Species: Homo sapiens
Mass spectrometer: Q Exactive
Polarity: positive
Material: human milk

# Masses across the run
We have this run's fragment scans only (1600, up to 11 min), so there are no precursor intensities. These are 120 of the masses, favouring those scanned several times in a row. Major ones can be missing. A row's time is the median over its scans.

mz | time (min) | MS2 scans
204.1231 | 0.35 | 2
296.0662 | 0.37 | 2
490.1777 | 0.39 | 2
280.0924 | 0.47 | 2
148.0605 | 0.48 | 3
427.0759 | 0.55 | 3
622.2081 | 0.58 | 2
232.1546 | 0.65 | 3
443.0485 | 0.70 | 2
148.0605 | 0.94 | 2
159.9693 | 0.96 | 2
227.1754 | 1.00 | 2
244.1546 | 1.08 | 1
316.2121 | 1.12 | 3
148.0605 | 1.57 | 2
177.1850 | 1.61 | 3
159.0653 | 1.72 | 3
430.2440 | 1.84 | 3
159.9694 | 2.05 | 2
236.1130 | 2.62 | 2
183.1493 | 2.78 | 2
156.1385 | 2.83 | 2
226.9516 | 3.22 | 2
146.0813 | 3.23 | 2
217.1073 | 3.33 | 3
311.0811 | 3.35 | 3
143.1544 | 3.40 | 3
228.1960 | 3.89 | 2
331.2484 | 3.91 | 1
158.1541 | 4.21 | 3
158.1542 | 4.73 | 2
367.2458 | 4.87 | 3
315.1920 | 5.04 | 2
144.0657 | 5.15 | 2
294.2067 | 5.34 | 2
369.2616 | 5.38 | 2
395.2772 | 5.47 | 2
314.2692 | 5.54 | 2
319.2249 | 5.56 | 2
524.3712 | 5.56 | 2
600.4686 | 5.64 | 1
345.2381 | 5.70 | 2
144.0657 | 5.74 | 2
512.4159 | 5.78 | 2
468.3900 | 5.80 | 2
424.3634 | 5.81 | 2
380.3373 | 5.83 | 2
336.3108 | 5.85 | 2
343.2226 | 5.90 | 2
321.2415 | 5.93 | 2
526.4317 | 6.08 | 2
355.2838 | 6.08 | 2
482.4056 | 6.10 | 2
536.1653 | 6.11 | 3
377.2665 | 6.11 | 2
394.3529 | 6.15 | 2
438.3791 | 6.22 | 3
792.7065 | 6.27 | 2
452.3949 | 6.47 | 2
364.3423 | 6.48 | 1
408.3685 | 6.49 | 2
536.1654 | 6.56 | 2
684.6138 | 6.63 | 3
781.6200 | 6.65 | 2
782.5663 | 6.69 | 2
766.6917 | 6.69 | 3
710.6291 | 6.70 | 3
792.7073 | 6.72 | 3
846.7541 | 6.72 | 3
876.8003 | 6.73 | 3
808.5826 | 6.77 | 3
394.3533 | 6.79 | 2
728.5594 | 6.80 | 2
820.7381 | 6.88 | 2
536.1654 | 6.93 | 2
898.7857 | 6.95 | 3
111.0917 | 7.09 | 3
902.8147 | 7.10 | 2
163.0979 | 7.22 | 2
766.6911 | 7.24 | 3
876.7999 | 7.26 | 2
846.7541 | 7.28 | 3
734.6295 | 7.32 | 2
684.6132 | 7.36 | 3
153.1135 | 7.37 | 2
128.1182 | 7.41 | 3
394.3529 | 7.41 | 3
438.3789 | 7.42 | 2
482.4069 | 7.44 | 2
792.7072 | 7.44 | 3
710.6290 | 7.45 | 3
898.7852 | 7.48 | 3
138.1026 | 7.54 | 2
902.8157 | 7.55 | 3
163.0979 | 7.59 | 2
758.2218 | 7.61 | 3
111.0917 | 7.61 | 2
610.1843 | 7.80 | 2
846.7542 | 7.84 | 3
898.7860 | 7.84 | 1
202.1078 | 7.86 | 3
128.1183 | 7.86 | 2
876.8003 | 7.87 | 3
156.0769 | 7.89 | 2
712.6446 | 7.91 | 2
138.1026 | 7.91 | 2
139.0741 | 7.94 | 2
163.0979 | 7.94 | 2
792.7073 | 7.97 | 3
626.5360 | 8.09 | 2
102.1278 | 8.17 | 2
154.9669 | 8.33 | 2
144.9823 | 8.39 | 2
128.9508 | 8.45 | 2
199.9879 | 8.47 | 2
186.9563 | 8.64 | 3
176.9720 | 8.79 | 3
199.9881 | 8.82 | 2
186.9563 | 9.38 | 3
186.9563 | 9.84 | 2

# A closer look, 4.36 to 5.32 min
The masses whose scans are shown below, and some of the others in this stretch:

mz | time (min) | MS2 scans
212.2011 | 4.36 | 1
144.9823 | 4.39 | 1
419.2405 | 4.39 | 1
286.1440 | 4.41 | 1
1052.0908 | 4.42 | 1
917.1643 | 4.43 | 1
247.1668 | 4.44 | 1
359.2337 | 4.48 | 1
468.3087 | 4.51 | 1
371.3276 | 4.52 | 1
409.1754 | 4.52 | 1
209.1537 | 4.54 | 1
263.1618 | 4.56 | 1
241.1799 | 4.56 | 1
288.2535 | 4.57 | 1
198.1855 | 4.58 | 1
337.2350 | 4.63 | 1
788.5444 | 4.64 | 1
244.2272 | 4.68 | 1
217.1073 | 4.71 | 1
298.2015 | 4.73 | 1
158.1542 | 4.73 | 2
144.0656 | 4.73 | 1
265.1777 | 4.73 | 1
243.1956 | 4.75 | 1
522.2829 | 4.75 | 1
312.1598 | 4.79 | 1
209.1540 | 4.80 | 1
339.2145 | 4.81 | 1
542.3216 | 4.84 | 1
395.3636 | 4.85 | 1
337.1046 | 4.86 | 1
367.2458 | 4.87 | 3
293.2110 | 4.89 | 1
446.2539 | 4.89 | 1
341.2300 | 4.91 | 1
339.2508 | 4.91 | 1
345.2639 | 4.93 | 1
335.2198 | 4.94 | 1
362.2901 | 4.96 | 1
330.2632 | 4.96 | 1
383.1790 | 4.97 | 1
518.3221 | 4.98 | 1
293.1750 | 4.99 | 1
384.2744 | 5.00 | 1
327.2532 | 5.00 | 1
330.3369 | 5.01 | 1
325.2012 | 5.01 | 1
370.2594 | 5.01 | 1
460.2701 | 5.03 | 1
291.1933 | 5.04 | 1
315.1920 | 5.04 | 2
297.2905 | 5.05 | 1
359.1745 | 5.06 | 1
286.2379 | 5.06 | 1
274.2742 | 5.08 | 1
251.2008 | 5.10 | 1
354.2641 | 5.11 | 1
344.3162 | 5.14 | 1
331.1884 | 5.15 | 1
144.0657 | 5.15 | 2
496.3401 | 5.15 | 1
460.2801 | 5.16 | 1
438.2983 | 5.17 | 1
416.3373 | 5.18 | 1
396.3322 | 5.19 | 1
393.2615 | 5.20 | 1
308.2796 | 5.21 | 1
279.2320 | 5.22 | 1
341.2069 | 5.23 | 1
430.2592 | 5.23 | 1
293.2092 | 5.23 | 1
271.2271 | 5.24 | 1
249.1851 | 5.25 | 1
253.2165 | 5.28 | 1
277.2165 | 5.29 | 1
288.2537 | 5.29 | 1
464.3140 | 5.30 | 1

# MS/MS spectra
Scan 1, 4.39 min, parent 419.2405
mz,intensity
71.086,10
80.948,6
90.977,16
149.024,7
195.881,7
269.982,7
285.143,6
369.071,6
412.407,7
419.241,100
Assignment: Ion formula C22H36NaO6+; adduct and structure open. This ion alone may not settle the call.

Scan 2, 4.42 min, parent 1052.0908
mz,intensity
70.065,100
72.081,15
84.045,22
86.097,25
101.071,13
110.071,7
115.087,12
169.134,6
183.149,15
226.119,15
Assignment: Low-mass fragments fit 169.134 C9H17N2O+, 115.087 C5H11N2O+, 110.071 C5H8N3+, 101.071 C4H9N2O+, 86.097 C5H12N+, 84.045 C4H6NO+, 72.081 C4H10N+, 70.065 C4H8N+. Commonly read as 86.097 (leucine or isoleucine immonium), 84.045 (glutamate or glutamine fragment), 70.065 (proline immonium), though other structures fit.

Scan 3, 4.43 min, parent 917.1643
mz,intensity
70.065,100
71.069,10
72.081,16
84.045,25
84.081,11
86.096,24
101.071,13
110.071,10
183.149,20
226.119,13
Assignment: Low-mass fragments fit 110.071 C5H8N3+, 101.071 C4H9N2O+, 86.096 C5H12N+, 84.081 C5H10N+, 84.045 C4H6NO+, 72.081 C4H10N+, 70.065 C4H8N+. Commonly read as 86.096 (leucine or isoleucine immonium), 84.045 (glutamate or glutamine fragment), 70.065 (proline immonium), though other structures fit.

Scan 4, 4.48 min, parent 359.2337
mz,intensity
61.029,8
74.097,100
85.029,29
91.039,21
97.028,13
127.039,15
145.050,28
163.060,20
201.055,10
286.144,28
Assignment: Candidate ion formulas, none certain: C21H31N2O3+ 0.67. If right, neutral C21H30N2O3, [M+H]+. If C21H31N2O3+: fragments: 286.144 C17H20NO3+, 201.055 C12H9O3+, 127.039 C6H7O3+, 97.028 C5H5O2+, 91.039 C3H7O3+, 85.029 C4H5O2+, 74.097 C4H12N+, 61.029 C2H5O2+.

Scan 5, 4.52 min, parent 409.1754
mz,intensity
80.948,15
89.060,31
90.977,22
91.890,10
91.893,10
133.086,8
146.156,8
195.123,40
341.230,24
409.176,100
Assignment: Low-mass fragments fit 133.086 C6H13O3+, 89.060 C4H9O2+. Commonly read as 133.086 (polyethylene glycol unit), 89.060 (polyethylene glycol unit), though other structures fit.

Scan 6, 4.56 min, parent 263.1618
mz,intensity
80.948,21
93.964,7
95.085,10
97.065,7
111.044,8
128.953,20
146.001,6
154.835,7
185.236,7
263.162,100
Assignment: Ion formula C14H24NaO3+; adduct and structure open. This ion alone may not settle the call.

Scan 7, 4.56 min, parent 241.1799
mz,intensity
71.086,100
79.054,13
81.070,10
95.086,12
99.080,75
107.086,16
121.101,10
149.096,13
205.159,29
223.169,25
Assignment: A weak lead: FA 14:2;O, C14H24O3, [M+H]+.
Peak assignments: 223.169 C14H23O2+ (loss of H2O); 205.159 C14H21O+ (loss of 2 H2O); 121.101 C9H13+; 107.086 C8H11+; 99.080 C6H11O+; 95.086 C7H11+; 81.070 C6H9+; 79.054 C6H7+; 71.086 C5H11+

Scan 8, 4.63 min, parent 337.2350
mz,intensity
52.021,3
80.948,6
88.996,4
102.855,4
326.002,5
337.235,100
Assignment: Ion formula C18H34NaO4+; adduct and structure open. A better scan would help confirm this.

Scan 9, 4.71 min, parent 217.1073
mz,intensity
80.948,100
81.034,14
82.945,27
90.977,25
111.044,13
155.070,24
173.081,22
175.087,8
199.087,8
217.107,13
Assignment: Best ion formula, uncertain: C10H17O5+. This spectrum alone may not be enough to confirm it. Much of the strong signal is not assigned to this ion.

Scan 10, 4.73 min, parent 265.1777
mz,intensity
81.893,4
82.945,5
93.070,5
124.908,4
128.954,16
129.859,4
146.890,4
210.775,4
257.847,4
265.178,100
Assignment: Ion formula C14H26NaO3+; adduct and structure open. This ion alone may not settle the call.

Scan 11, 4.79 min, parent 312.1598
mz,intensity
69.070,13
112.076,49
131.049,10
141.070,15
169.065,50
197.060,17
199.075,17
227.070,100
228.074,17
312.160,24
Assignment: Likely Piperettine, O=C(C=CC=CC=Cc1ccc2c(c1)OCO2)N1CCCCC1 (C19H21NO3, [M+H]+). Likely class: Benzodioxoles.
Candidates for C19H21NO3 [M+H]+, with the chance of each: Piperettine, O=C(C=CC=CC=Cc1ccc2c(c1)OCO2)N1CCCCC1, p=0.72; not listed, p=0.28
Peak assignments: 312.160 C19H22NO3+ precursor; 227.070 C14H11O3+ (loss of C5H11N); 199.075 C13H11O2+; 197.060 C13H9O2+; 169.065 C12H9O+; 141.070 C11H9+; 131.049 C9H7O+; 112.076 C6H10NO+; 69.070 C5H9+

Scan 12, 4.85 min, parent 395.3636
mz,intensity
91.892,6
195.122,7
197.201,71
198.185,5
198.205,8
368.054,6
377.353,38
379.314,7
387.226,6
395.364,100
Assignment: Best ion formula, uncertain: C24H47N2O2+.
Peak assignments: 395.364 C24H47N2O2+ precursor; 377.353 C24H45N2O+ (loss of H2O); 198.185 C12H24NO+; 197.201 C12H25N2+

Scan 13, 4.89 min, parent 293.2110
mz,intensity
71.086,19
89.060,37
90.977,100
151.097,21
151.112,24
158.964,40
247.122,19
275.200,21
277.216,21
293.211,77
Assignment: Ion formula C18H29O3+; adduct and structure open. A better scan would help confirm this.
Peak assignments: 293.211 C18H29O3+ precursor; 275.200 C18H27O2+ (loss of H2O); 151.112 C10H15O+; 71.086 C5H11+

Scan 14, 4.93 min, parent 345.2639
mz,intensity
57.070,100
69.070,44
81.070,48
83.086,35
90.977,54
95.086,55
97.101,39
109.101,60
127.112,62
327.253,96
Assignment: Likely formula C19H36O5 ([M+H]+, ion C19H37O5+).
Peak assignments: 327.253 C19H35O4+ (loss of H2O); 127.112 C8H15O+; 109.101 C8H13+; 97.101 C7H13+; 95.086 C7H11+; 83.086 C6H11+; 81.070 C6H9+; 69.070 C5H9+; 57.070 C4H9+

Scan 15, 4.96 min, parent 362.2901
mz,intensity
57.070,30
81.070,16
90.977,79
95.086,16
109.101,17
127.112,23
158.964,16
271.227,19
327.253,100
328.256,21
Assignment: Elutes with scan 14, and together they fit one molecule, C19H36O5, as [M+H]+ there and [M+NH4]+ here. So this ion is probably C19H40NO5+.
Peak assignments: 327.253 C19H35O4+ (loss of H2O + NH3); 271.227 C16H31O3+ (loss of C3H9NO2); 127.112 C8H15O+; 109.101 C8H13+; 95.086 C7H11+; 81.070 C6H9+; 57.070 C4H9+

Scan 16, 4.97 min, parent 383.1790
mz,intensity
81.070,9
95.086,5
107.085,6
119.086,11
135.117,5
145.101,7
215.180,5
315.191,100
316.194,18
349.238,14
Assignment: Low-mass fragments fit 145.101 C11H13+, 135.117 C10H15+, 119.086 C9H11+, 107.085 C8H11+, 95.086 C7H11+, 81.070 C6H9+.

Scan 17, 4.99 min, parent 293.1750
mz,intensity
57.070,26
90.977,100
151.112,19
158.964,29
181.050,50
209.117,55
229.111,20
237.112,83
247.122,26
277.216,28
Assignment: Best ion formula, uncertain: C17H25O4+.
Peak assignments: 237.112 C13H17O4+ (loss of C4H8); 209.117 C12H17O3+ (loss of C5H8O); 181.050 C9H9O4+; 151.112 C10H15O+; 57.070 C4H9+

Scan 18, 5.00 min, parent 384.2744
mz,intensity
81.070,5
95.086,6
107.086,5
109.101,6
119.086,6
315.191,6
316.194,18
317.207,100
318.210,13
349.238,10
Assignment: Best ion formula, uncertain: C21H38NO5+. Much of the strong signal is not assigned to this ion.

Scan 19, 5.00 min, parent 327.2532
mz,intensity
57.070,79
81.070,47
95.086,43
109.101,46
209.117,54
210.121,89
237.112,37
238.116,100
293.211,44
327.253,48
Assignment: Comes out with scan 14, and the two masses fit one molecule, C19H36O5, as [M+H]+ there and [M+H-H2O]+ here. The ion is then C19H35O4+.
Peak assignments: 327.253 C19H35O4+ precursor; 293.211 C18H29O3+; 109.101 C8H13+; 95.086 C7H11+; 81.070 C6H9+; 57.070 C4H9+

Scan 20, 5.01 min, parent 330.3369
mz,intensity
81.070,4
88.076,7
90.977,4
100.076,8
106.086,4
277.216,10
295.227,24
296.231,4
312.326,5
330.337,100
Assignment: Ion formula C20H44NO2+; adduct and structure open.

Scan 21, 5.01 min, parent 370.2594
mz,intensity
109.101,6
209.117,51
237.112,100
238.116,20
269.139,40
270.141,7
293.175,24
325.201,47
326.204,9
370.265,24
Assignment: Best ion formula, uncertain: C20H36NO5+.
Peak assignments: 325.201 C18H29O5+ (loss of C2H7N); 293.175 C17H25O4+; 269.139 C14H21O5+; 209.117 C12H17O3+; 109.101 C8H13+

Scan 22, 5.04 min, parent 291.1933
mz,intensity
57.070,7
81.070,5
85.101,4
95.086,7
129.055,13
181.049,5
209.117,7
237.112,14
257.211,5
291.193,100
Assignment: Likely formula C16H28O3 ([M+Na]+, ion C16H28NaO3+). This ion alone may not settle the call.
Peak assignments: 291.193 C16H28NaO3+ precursor; 129.055 C6H9O3+; 95.086 C7H11+; 85.101 C6H13+; 81.070 C6H9+; 57.070 C4H9+

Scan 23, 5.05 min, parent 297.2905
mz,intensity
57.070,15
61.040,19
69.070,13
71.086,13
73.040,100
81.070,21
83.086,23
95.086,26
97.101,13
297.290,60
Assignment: Likely formula C18H36N2O ([M+H]+, ion C18H37N2O+).
Candidates for C18H36N2O [M+H]+, with the chance of each: [(Z)-heptadec-8-enyl]urea, CCCCCCCCC=CCCCCCCCNC(N)=O, p=0.26; not listed, p=0.74
Peak assignments: 297.290 C18H37N2O+ precursor; 97.101 C7H13+; 95.086 C7H11+; 83.086 C6H11+; 81.070 C6H9+; 73.040 C2H5N2O+; 71.086 C5H11+; 69.070 C5H9+; 57.070 C4H9+

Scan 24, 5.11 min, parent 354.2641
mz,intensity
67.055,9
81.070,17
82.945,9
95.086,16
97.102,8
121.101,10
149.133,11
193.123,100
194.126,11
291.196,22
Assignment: Likely formula C20H32O4 ([M+NH4]+, ion C20H36NO4+).
Peak assignments: 291.196 C18H27O3+; 193.123 C12H17O2+; 149.133 C11H17+; 121.101 C9H13+; 97.102 C7H13+; 95.086 C7H11+; 81.070 C6H9+; 67.055 C5H7+

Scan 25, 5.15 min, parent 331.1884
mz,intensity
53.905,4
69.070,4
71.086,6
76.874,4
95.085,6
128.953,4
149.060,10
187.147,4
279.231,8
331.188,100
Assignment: Likely formula C18H28O4 ([M+Na]+, ion C18H28NaO4+). This ion alone may not settle the call.
Peak assignments: 331.188 C18H28NaO4+ precursor; 149.060 C9H9O2+; 95.085 C7H11+; 71.086 C5H11+; 69.070 C5H9+

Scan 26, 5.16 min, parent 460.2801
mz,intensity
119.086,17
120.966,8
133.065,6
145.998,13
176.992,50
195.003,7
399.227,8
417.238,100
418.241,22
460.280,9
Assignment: A weak lead: LPE O-16:1, C21H44NO6P, [M+Na]+.
Peak assignments: 460.280 C21H44NNaO6P+ precursor; 417.238 C19H39NaO6P+ (loss of C2H5N); 399.227 C19H37NaO5P+ (loss of C2H7NO); 195.003 C3H9NaO6P+; 176.992 C3H7NaO5P+; 145.998 C2H6NNaO3P+; 133.065 C9H9O+; 119.086 C9H11+

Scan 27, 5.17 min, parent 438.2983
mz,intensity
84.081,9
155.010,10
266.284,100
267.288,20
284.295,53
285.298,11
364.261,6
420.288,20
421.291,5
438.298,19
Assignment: Elutes with scan 26, and together they fit one molecule, C21H44NO6P, as [M+Na]+ there and [M+H]+ here. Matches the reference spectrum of LPE O-16:1: C21H44NO6P, ion [M+H]+. Class: ether lysophosphatidylethanolamine.
Peak assignments: 438.298 C21H45NO6P+ precursor; 420.288 C21H43NO5P+ (loss of H2O); 364.261 C18H39NO4P+ (loss of C3H6O2); 284.295 C18H38NO+; 266.284 C18H36N+; 155.010 C3H8O5P+; 84.081 C5H10N+

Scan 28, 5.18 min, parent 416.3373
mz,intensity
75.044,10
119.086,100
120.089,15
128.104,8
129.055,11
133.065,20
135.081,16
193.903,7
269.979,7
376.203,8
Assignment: Low-mass fragments fit 135.081 C9H11O+, 129.055 C6H9O3+, 119.086 C9H11+, 75.044 C3H7O2+. Candidate ion formulas, none certain: C23H46NO5+ 0.27.

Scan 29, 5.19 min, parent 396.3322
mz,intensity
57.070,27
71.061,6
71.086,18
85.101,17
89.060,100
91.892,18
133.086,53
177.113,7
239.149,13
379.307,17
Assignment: [M+NH4]+ of C20H42O6; a weak lead is 2-[2-[2-[2-(2-decoxyethoxy)ethoxy]ethoxy]ethoxy]ethanol, CCCCCCCCCCOCCOCCOCCOCCOCCO or something close to it. Likely class: Organooxygen compounds.
Peak assignments: 379.307 C20H43O6+ (loss of NH3); 239.149 C10H23O6+; 177.113 C8H17O4+; 133.086 C6H13O3+; 89.060 C4H9O2+; 85.101 C6H13+; 71.086 C5H11+; 57.070 C4H9+

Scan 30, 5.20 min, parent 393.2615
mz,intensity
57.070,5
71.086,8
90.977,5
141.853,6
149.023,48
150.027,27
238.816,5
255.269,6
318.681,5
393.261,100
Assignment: Ion formula C21H38NaO5+; adduct and structure open. This ion alone may not settle the call.

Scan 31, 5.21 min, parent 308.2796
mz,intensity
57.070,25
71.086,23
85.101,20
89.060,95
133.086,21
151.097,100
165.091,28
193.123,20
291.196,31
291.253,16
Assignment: Likely formula C16H34O4 ([M+NH4]+, ion C16H38NO4+). Likely class: Organooxygen compounds. A better scan would help confirm this.
Candidates for C16H34O4 [M+NH4]+, with the chance of each: 2-[2-(2-decoxyethoxy)ethoxy]ethanol, CCCCCCCCCCOCCOCCOCCO, p=0.35; 2-[2-(2-decan-2-yloxyethoxy)ethoxy]ethanol, CCCCCCCCC(C)OCCOCCOCCO, p=0.16; not listed, p=0.49
Peak assignments: 291.253 C16H35O4+ (loss of NH3); 151.097 C6H15O4+; 85.101 C6H13+; 71.086 C5H11+; 57.070 C4H9+

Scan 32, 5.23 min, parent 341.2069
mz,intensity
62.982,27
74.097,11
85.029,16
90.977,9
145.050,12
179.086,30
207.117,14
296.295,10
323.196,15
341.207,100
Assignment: Precursor loses H2O to 323.196. Low-mass fragments fit 145.050 C6H9O4+, 85.029 C4H5O2+, 74.097 C4H12N+.

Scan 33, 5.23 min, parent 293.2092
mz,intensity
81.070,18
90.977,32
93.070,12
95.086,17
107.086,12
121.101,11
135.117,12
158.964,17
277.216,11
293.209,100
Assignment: Ion formula C16H30NaO3+; adduct and structure open. This ion alone may not settle the call.
Peak assignments: 293.209 C16H30NaO3+ precursor; 135.117 C10H15+; 121.101 C9H13+; 107.086 C8H11+; 95.086 C7H11+; 93.070 C7H9+; 81.070 C6H9+

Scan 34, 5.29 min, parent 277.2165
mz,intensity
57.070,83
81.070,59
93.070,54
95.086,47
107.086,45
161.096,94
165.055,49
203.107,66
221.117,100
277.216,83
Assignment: Ion formula C18H29O2+; adduct and structure open.
Peak assignments: 277.216 C18H29O2+ precursor; 161.096 C11H13O+; 107.086 C8H11+; 95.086 C7H11+; 93.070 C7H9+; 81.070 C6H9+; 57.070 C4H9+

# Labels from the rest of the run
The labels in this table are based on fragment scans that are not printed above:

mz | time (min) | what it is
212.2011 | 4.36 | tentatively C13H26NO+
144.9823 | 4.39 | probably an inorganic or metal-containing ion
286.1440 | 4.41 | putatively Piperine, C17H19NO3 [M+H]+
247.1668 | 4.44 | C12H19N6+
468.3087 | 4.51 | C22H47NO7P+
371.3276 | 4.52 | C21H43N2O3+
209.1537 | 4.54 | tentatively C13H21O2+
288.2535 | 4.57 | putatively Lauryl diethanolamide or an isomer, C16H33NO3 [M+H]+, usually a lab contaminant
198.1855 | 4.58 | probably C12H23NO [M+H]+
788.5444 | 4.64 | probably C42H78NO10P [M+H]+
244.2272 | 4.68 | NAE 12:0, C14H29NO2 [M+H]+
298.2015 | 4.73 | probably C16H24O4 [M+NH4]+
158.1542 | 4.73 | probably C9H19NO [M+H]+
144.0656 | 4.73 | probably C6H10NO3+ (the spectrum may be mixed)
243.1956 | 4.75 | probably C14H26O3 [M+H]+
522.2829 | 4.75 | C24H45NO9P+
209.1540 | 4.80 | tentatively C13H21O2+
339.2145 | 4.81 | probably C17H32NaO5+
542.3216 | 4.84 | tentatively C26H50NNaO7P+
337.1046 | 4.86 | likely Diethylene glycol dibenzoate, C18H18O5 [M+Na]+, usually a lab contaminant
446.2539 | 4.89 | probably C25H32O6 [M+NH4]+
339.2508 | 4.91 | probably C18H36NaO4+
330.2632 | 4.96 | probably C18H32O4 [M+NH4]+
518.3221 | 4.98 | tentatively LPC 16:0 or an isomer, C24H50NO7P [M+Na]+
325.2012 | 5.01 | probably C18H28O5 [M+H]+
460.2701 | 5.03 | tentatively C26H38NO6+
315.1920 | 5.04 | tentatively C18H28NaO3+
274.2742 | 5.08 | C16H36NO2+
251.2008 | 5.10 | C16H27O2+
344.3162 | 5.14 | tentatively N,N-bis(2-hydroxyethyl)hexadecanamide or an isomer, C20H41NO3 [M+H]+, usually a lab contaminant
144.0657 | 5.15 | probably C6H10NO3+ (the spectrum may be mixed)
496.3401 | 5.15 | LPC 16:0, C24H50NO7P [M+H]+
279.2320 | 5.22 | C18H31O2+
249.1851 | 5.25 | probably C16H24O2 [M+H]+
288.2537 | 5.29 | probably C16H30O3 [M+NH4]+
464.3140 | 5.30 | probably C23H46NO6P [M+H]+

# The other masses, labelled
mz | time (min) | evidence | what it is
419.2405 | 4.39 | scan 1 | probably C22H36NaO6+
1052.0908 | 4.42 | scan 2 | no label
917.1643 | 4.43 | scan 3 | no label
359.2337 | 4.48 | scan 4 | no label
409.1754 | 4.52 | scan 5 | no label
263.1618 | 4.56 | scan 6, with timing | probably [M+Na]+ of the molecule that gives 241.1799 (tentatively FA 14:2;O)
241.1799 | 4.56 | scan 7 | tentatively FA 14:2;O, C14H24O3 [M+H]+
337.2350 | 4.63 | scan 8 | probably C18H34NaO4+
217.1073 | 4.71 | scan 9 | tentatively C10H17O5+ (the spectrum may be mixed)
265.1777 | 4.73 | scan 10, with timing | probably [M+Na]+ of the molecule that gives 243.1956 (C14H26O3)
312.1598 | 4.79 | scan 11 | likely Piperettine, C19H21NO3 [M+H]+
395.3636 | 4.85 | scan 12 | tentatively C24H47N2O2+
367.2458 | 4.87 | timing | probably [M+Na]+ of the molecule that gives 345.2639 (C19H36O5)
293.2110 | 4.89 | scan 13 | probably C18H29O3+
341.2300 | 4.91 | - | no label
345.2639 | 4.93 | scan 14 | probably C19H36O5 [M+H]+
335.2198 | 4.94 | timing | probably [M+Na]+ of the molecule that gives 330.2632 (C18H32O4)
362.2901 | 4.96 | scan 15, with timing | probably [M+NH4]+ of the molecule that gives 345.2639 (C19H36O5)
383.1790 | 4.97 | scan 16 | no label
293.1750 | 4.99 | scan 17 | tentatively C17H25O4+
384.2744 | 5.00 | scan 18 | tentatively C21H38NO5+ (the spectrum may be mixed)
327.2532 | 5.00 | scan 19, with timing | probably [M+H-H2O]+ of the molecule that gives 345.2639 (C19H36O5)
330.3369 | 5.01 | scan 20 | probably C20H44NO2+
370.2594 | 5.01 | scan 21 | tentatively C20H36NO5+
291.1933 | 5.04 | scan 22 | probably C16H28O3 [M+Na]+
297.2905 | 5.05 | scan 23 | probably C18H36N2O [M+H]+
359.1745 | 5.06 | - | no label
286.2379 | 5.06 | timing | probably [M+NH4]+ of the molecule that gives 291.1933 (C16H28O3)
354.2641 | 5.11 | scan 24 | probably C20H32O4 [M+NH4]+
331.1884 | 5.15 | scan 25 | probably C18H28O4 [M+Na]+
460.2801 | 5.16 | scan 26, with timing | probably [M+Na]+ of the molecule that gives 438.2983 (putatively LPE O-16:1)
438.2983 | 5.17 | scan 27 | putatively LPE O-16:1, C21H44NO6P [M+H]+
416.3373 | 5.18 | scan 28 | no label
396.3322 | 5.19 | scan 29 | tentatively 2-[2-[2-[2-(2-decoxyethoxy)ethoxy]ethoxy]ethoxy]ethanol or an isomer, C20H42O6 [M+NH4]+, usually a lab contaminant
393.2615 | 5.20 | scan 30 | probably C21H38NaO5+
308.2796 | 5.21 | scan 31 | probably C16H34O4 [M+NH4]+
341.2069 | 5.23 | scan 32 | no label
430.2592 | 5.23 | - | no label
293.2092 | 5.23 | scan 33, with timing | probably [M+Na]+ of the molecule that gives 288.2537 (C16H30O3)
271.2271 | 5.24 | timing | probably [M+H]+ of the molecule that gives 288.2537 (C16H30O3)
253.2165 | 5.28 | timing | probably [M+H-H2O]+ of the molecule that gives 288.2537 (C16H30O3)
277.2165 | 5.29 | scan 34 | C18H29O2+

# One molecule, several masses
- At 4.56 min, 2 masses probably come from one molecule, tentatively FA 14:2;O (C14H24O3): 241.1799 [M+H]+ and 263.1618 [M+Na]+.
- At 4.75 min, 2 masses probably come from one molecule, C14H26O3: 243.1956 [M+H]+ and 265.1777 [M+Na]+.
- At 4.93 min, 4 masses probably come from one molecule, C19H36O5: 345.2639 [M+H]+, 367.2458 [M+Na]+, 362.2901 [M+NH4]+ and 327.2532 [M+H-H2O]+.
- At 4.96 min, 2 masses probably come from one molecule, C18H32O4: 330.2632 [M+NH4]+ and 335.2198 [M+Na]+.
- At 5.04 min, 2 masses probably come from one molecule, C16H28O3: 291.1933 [M+Na]+ and 286.2379 [M+NH4]+.
- At 5.17 min, 2 masses probably come from one molecule, putatively LPE O-16:1 (C21H44NO6P): 438.2983 [M+H]+ and 460.2801 [M+Na]+.
- At 5.29 min, 4 masses probably come from one molecule, C16H30O3: 288.2537 [M+NH4]+, 271.2271 [M+H]+, 293.2092 [M+Na]+ and 253.2165 [M+H-H2O]+.